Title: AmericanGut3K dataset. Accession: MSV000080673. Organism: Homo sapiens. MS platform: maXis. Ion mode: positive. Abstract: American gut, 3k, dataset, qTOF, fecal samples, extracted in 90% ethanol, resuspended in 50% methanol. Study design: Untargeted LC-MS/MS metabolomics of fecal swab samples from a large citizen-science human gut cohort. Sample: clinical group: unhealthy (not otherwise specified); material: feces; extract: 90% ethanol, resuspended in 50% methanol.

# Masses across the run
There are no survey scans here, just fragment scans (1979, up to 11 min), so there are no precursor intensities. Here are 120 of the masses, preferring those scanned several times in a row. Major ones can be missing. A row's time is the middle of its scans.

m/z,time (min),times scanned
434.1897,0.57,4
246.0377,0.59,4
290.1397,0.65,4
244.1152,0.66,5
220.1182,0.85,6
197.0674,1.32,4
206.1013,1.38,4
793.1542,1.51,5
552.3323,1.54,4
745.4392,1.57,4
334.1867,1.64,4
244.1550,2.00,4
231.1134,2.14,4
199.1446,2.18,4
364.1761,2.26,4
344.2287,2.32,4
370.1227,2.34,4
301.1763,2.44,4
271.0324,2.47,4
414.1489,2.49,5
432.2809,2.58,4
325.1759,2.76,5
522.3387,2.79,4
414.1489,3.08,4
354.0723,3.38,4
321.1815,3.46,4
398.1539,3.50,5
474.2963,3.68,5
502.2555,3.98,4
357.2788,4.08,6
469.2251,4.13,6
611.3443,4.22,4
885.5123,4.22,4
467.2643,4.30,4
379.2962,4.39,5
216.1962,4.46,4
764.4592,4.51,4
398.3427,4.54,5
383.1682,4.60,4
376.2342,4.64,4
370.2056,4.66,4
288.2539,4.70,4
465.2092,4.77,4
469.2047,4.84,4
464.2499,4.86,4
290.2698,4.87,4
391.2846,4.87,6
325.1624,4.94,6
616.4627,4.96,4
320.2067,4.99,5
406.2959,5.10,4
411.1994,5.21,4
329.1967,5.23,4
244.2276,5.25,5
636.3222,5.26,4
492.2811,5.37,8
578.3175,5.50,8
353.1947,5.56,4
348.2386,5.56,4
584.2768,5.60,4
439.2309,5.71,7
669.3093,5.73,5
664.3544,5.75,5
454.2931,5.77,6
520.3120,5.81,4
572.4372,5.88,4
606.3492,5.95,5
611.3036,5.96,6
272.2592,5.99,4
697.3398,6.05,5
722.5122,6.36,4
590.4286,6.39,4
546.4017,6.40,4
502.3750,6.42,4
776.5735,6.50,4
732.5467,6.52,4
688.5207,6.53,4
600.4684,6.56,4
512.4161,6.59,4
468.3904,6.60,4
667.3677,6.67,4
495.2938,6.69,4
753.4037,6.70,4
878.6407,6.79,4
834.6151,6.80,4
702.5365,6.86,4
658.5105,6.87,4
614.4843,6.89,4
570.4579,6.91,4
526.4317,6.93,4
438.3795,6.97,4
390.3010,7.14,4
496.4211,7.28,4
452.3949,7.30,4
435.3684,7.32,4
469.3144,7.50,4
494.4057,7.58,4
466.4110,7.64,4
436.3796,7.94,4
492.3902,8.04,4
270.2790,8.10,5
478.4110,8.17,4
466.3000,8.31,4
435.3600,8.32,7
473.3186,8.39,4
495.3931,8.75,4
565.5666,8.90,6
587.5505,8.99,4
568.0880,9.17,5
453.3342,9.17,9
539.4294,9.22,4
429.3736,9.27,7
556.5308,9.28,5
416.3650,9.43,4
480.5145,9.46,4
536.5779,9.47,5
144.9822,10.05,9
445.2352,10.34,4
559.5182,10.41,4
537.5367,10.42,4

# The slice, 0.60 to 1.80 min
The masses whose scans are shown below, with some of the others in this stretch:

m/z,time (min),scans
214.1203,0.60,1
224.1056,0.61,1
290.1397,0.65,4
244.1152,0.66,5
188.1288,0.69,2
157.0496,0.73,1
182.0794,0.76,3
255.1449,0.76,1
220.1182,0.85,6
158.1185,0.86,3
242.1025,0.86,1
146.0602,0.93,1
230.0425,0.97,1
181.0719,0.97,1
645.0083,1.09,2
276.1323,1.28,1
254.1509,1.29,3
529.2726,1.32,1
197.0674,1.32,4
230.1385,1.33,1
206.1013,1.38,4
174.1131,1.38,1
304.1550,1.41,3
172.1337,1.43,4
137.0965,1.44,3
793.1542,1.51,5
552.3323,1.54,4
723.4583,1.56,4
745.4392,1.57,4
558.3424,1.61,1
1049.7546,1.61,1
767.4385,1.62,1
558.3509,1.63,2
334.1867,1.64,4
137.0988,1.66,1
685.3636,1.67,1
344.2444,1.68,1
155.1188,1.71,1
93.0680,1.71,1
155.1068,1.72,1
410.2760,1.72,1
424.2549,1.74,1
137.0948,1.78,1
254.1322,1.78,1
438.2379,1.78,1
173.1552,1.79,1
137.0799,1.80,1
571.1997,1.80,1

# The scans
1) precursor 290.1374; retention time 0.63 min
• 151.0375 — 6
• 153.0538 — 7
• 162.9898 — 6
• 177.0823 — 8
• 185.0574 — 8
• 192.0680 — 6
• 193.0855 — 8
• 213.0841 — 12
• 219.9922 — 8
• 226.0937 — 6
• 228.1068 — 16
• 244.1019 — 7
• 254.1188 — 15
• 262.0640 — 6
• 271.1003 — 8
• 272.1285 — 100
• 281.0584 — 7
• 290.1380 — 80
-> Best ion formula, uncertain: C16H20NO4+. (p = 0.60).
Peaks:
153.0538 = C8H9O3+ (loss of C8H11NO)
193.0855 = C11H13O3+ (loss of C5H7NO)
272.1285 = C16H18NO3+ (loss of H2O)
290.1380 = C16H20NO4+ precursor

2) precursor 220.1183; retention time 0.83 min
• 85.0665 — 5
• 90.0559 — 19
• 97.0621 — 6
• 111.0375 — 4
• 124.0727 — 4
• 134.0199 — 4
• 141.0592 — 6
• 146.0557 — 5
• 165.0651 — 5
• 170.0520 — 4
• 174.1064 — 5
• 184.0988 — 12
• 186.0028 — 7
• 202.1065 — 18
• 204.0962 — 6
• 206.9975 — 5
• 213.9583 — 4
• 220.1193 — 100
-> Losses from the precursor: H2O to 202.1065.

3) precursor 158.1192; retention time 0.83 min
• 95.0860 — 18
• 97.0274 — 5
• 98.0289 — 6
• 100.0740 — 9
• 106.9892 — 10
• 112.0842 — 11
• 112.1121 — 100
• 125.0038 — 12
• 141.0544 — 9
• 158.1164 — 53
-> Small ions: 112.1121 C7H14N+, 95.0860 C7H11+.

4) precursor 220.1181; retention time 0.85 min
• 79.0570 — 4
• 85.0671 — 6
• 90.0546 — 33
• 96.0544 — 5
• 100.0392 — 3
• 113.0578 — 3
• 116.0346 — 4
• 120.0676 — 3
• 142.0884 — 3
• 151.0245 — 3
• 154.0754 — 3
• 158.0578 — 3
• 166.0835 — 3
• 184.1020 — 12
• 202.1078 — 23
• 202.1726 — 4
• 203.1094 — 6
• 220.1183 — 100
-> [M+H]+ of C9H17NO5, probably pantothenic acid, CC(C)(CO)C(O)C(=O)NCCC(=O)O. This scan alone may not settle the call. (p = 0.87).
Ranked candidates for C9H17NO5 [M+H]+:
pantothenic acid, CC(C)(CO)C(O)C(=O)NCCC(=O)O (0.87)
something else (0.13)
Peaks:
90.0546 = C3H8NO2+ (loss of C6H10O3)
100.0392 = C4H6NO2+ (loss of C5H12O3)
116.0346 = C4H6NO3+ from *C(=O)NCCC(=O)O
202.1078 = C9H16NO4+ (loss of H2O)
220.1183 = C9H18NO5+ precursor

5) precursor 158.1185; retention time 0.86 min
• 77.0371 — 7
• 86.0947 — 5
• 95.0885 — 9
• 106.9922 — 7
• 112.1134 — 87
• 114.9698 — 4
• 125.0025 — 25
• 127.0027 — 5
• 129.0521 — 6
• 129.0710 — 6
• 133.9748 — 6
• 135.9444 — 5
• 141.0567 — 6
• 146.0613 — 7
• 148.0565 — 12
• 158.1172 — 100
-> Best ion formula, uncertain: C8H16NO2+. This scan alone may not settle the call.

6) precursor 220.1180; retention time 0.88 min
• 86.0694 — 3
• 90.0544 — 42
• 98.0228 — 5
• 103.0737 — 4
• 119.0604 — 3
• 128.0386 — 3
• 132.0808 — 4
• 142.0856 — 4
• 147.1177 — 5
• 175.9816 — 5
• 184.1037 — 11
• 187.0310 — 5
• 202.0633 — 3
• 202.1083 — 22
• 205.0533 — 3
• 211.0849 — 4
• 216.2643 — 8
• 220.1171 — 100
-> [M+H]+ of C9H17NO5; a weak lead is pantothenic acid, CC(C)(CO)C(O)C(=O)NCCC(=O)O or something close to it.

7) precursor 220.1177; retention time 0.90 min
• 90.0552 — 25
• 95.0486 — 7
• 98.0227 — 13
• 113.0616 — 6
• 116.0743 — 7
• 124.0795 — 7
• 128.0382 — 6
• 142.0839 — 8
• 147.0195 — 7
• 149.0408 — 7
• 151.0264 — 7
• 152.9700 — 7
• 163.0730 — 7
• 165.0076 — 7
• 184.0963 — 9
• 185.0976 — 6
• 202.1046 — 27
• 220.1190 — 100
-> C9H18NO5+; most likely C9H17NO5 as [M+H]+. No structure assigned.

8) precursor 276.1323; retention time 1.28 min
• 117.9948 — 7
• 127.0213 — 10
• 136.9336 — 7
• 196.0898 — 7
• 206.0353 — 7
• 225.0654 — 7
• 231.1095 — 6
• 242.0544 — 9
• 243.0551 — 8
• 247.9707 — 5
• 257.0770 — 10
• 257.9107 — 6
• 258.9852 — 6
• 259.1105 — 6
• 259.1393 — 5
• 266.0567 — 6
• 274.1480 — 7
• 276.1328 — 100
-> The ion is C12H19N3NaO3+. Another ion of the same compound would help confirm this.

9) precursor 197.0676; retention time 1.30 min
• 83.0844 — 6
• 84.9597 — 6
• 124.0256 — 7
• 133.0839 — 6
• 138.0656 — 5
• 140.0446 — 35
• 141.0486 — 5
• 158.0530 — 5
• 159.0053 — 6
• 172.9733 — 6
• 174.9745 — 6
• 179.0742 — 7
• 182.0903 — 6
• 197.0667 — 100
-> C7H9N4O3+; most likely C7H8N4O3 as [M+H]+. No structure assigned.

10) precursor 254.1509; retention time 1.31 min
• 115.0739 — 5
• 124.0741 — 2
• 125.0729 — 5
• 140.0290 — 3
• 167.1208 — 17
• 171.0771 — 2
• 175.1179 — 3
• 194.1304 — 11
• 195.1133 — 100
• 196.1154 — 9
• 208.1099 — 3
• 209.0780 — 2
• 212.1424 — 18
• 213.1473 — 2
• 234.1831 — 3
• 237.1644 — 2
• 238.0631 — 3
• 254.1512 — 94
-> Losses from the precursor: C2H4O2 to 194.1304. Ranked ion formulas (unconfirmed): C10H25NO4P+, score 0.09.

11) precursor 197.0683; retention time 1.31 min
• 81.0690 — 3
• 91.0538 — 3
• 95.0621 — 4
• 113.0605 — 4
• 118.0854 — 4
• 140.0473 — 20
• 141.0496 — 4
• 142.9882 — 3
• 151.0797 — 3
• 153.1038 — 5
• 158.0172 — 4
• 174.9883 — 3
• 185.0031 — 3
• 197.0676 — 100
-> Best ion formula, uncertain: C7H9N4O3+. This scan alone may not settle the call.

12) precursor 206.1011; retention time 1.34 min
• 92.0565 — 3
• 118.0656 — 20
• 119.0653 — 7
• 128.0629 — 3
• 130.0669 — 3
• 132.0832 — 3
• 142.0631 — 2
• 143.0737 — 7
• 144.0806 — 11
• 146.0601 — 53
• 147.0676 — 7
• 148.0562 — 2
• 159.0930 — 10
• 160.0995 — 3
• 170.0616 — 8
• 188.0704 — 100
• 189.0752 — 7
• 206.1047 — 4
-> Small ions: 144.0806 C10H10N+, 118.0656 C8H8N+.

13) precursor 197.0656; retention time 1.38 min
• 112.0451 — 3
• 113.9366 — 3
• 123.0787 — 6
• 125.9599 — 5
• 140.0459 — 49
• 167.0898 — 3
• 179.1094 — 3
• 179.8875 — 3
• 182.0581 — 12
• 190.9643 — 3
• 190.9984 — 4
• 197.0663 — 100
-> The ion is C7H9N4O3+. This scan alone may not settle the call. (p = 0.93).
Ranked candidates for C7H8N4O3 [M+H]+:
1,7-dimethyluric acid, Cn1c(=O)[nH]c2[nH]c(=O)n(C)c2c1=O (0.23)
1,3-dimethyluric acid, Cn1c(=O)c2[nH]c(=O)[nH]c2n(C)c1=O (0.04)
something else (0.73)
Peaks:
123.0787 = C6H9N3+•
140.0459 = C5H6N3O2+ (loss of C2H3NO)
197.0663 = C7H9N4O3+ precursor

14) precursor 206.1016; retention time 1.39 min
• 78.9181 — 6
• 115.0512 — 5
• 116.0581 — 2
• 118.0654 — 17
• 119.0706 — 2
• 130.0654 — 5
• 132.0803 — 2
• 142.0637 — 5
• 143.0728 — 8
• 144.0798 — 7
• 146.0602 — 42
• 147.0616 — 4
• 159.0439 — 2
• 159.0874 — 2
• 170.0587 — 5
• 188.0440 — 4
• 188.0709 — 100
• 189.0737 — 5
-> Small ions: 130.0654 C9H8N+, 118.0654 C8H8N+.

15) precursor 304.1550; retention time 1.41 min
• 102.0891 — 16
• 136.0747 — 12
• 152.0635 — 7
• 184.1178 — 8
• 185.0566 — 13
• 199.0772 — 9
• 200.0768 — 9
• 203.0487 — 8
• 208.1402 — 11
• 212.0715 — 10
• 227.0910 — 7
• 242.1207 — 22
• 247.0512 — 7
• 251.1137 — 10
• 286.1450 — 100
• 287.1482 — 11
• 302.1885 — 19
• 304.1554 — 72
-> C17H22NO4+; most likely C17H21NO4 as [M+H]+. No structure assigned. (p = 0.88).
Ranked candidates for C17H21NO4 [M+H]+:
Hydromorphinol, CN1CCC23c4c5ccc(O)c4OC2C(O)CCC3(O)C1C5 (0.46)
nor-6-Oxycodol, COc1ccc2c3c1OC1C(O)CCC4(O)C(C2)NCCC314 (0.04)
something else (0.50)
Peaks:
136.0747 = C8H10NO+ (loss of C9H12O3)
286.1450 = C17H20NO3+ (loss of H2O)
304.1554 = C17H22NO4+ precursor

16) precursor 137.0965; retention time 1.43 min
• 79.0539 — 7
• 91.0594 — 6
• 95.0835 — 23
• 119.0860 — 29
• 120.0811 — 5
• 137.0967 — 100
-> Losses from the precursor: H2O to 119.0860. Small ions: 119.0860 C9H11+, 79.0539 C6H7+.

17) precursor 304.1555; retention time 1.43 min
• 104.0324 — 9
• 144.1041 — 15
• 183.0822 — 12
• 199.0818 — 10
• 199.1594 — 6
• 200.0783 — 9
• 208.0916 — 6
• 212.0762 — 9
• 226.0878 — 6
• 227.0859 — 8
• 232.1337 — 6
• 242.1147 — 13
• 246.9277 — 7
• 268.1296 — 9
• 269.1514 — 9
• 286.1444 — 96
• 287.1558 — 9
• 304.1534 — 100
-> C17H22NO4+; most likely C17H21NO4 as [M+H]+. No structure assigned. (p = 0.84).
Ranked candidates for C17H21NO4 [M+H]+:
Hydromorphinol, CN1CCC23c4c5ccc(O)c4OC2C(O)CCC3(O)C1C5 (0.32)
nor-6-Oxycodol, COc1ccc2c3c1OC1C(O)CCC4(O)C(C2)NCCC314 (0.08)
something else (0.60)
Peaks:
232.1337 = C14H18NO2+ (loss of C3H4O2)
286.1444 = C17H20NO3+ (loss of H2O)
304.1534 = C17H22NO4+ precursor

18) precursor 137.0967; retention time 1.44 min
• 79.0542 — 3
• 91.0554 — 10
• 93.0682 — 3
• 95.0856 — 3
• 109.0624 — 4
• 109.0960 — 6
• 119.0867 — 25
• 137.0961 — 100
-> The ion is C9H13O+. This scan alone may not settle the call.

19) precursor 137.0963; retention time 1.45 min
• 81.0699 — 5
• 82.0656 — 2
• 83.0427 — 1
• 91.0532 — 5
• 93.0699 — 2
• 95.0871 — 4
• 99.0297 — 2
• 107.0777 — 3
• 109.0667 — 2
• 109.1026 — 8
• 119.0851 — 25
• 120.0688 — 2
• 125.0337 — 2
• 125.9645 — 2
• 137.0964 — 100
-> C9H13O+; most likely C9H12O as [M+H]+. No structure assigned. This scan alone may not settle the call. (p = 0.73).
Ranked candidates for C9H12O [M+H]+:
1-(6-methylcyclohexa-1,4-dien-1-yl)ethanone, CC(=O)C1=CCC=CC1C (0.17)
nona-3,5,7-trien-2-one, CC=CC=CC=CC(C)=O (0.07)
3-methyl-3,3a,4,6a-tetrahydro-1H-pentalen-2-one, CC1C(=O)CC2C=CCC21 (0.05)
something else (0.71)
Peaks:
81.0699 = C6H9+ (loss of C3H4O)
91.0532 = C7H7+ (loss of C2H6O)
93.0699 = C7H9+ (loss of C2H4O)
119.0851 = C9H11+ (loss of H2O)
137.0964 = C9H13O+ precursor

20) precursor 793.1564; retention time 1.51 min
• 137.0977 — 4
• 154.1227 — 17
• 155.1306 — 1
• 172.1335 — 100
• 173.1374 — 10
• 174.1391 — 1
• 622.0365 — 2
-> Small ions: 172.1335 C9H18NO2+, 154.1227 C9H16NO+.

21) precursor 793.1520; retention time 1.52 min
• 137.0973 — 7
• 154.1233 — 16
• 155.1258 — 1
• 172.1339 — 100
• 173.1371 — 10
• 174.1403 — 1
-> Small ions: 172.1339 C9H18NO2+, 154.1233 C9H16NO+.

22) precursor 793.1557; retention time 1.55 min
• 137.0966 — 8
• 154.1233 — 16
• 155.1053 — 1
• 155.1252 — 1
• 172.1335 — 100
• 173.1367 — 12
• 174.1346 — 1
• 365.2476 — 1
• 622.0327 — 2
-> Small ions: 172.1335 C9H18NO2+, 154.1233 C9H16NO+, 137.0966 C9H13O+.

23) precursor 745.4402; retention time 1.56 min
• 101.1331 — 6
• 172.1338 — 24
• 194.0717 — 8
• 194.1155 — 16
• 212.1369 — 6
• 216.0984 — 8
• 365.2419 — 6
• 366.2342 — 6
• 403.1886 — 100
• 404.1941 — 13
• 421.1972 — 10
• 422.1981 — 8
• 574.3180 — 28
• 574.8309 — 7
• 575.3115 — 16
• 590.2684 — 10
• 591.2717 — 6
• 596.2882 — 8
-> Small ions: 172.1338 C9H18NO2+, 101.1331 C7H17+.

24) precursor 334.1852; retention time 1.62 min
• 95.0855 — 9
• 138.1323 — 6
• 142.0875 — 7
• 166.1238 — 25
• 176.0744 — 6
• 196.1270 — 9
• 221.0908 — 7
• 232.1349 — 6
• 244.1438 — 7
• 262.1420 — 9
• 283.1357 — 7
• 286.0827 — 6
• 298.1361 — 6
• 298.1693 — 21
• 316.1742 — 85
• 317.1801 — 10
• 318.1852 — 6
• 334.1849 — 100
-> Losses from the precursor: H2O to 316.1742. Small ions: 95.0855 C7H11+.

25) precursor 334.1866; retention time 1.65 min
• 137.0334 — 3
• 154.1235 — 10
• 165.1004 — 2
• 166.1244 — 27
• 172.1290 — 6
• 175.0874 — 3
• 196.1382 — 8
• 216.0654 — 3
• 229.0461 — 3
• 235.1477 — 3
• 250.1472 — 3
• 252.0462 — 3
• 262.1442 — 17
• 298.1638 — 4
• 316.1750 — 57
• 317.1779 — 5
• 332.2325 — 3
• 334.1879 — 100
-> Losses from the precursor: H2O to 316.1750, C6H12O6 to 154.1235.

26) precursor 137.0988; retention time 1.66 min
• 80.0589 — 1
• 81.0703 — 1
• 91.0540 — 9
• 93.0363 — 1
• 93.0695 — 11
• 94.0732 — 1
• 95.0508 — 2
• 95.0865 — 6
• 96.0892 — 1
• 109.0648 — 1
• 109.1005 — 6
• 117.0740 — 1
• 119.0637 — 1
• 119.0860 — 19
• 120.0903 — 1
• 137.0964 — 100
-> The ion is C9H13O+. (p = 0.92).
Peaks:
81.0703 = C6H9+ (loss of C3H4O)
91.0540 = C7H7+ (loss of C2H6O)
93.0695 = C7H9+ (loss of C2H4O)
109.1005 = C8H13+ (loss of CO)
119.0860 = C9H11+ (loss of H2O)
137.0964 = C9H13O+ precursor

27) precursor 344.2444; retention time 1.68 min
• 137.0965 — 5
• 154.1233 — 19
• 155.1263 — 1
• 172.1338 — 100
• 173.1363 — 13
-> Best ion formula, uncertain: C18H34NO5+. (p = 0.62).
Peaks:
137.0965 = C9H13O+
154.1233 = C9H16NO+ (loss of C9H18O4)
172.1338 = C9H18NO2+ (loss of C9H16O3)

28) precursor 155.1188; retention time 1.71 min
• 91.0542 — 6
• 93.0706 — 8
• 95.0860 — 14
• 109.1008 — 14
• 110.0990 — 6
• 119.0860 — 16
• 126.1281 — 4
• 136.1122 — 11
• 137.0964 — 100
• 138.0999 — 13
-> Small ions: 109.1008 C8H13+, 95.0860 C7H11+, 93.0706 C7H9+.

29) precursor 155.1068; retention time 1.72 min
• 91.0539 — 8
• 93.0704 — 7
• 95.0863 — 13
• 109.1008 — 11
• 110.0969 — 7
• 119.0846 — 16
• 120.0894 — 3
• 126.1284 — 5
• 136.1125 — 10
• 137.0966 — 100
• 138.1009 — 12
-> C9H15O2+; most likely C9H14O2 as [M+H]+. No structure assigned. (p = 0.81).
Ranked candidates for C9H14O2 [M+H]+:
5-pent-1-enyloxolan-2-one, CCCC=CC1CCC(=O)O1 (0.04)
(2-Hydroxymethyl-cyclohexyl)-acetic acid lactone, O=C1CC2CCCCC2CO1 (0.03)
Godecke, O=C1CC2(CCCCC2)CO1 (0.03)
something else (0.90)
Peaks:
91.0539 = C7H7+
93.0704 = C7H9+ (loss of C2H6O2)
95.0863 = C7H11+ (loss of C2H4O2)
109.1008 = C8H13+ (loss of CH2O2)
119.0846 = C9H11+ (loss of 2 H2O)
137.0966 = C9H13O+ (loss of H2O)

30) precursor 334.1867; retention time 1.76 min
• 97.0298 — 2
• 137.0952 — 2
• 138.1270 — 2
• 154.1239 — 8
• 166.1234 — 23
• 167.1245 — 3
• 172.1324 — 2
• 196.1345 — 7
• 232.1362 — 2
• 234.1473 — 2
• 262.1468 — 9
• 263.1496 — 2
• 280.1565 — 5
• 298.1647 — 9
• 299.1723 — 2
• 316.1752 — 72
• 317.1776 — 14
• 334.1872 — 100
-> C15H28NO7+; most likely C15H27NO7 as [M+H]+. No structure assigned. (p = 0.92).
Peaks:
166.1234 = C10H16NO+ (loss of C5H12O6)
298.1647 = C15H24NO5+ (loss of 2 H2O)
316.1752 = C15H26NO6+ (loss of H2O)
334.1872 = C15H28NO7+ precursor

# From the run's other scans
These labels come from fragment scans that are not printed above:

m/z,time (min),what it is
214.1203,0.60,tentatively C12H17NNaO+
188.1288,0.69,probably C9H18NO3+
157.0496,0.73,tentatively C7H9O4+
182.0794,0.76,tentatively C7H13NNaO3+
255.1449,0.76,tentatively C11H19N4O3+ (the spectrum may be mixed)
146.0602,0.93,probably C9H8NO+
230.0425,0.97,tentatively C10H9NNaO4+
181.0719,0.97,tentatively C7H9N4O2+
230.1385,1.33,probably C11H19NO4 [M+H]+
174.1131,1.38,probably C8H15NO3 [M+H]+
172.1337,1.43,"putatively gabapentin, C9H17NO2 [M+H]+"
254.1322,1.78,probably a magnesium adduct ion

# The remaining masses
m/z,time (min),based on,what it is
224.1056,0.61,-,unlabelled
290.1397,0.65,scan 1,tentatively C16H20NO4+
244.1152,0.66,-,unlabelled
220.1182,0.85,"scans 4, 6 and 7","likely pantothenic acid, C9H17NO5 [M+H]+"
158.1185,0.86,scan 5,tentatively C8H16NO2+
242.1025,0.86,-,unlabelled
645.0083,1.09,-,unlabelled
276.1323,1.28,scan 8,probably C12H19N3NaO3+
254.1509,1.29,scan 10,unlabelled
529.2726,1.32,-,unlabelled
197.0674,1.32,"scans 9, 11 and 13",probably C7H8N4O3 [M+H]+
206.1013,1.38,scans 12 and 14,unlabelled
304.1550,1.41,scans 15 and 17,probably C17H21NO4 [M+H]+
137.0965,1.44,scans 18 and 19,probably C9H12O [M+H]+
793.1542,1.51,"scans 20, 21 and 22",unlabelled
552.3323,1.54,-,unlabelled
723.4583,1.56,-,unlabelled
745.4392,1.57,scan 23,unlabelled
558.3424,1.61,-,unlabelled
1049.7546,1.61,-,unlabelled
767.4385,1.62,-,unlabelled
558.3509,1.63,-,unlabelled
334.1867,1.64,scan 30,probably C15H27NO7 [M+H]+
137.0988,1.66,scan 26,C9H13O+
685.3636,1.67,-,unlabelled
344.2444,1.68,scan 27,tentatively C18H34NO5+
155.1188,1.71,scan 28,unlabelled
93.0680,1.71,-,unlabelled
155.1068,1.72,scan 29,probably C9H14O2 [M+H]+
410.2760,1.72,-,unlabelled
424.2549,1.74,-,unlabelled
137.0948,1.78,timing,probably [M+H-H2O]+ of the molecule that gives 155.1068 (C9H14O2)
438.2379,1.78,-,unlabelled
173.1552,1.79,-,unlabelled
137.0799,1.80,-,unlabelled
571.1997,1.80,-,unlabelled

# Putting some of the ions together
- At 1.72 min, 2 masses probably come from one molecule, C9H14O2: 155.1068 [M+H]+ and 137.0948 [M+H-H2O]+.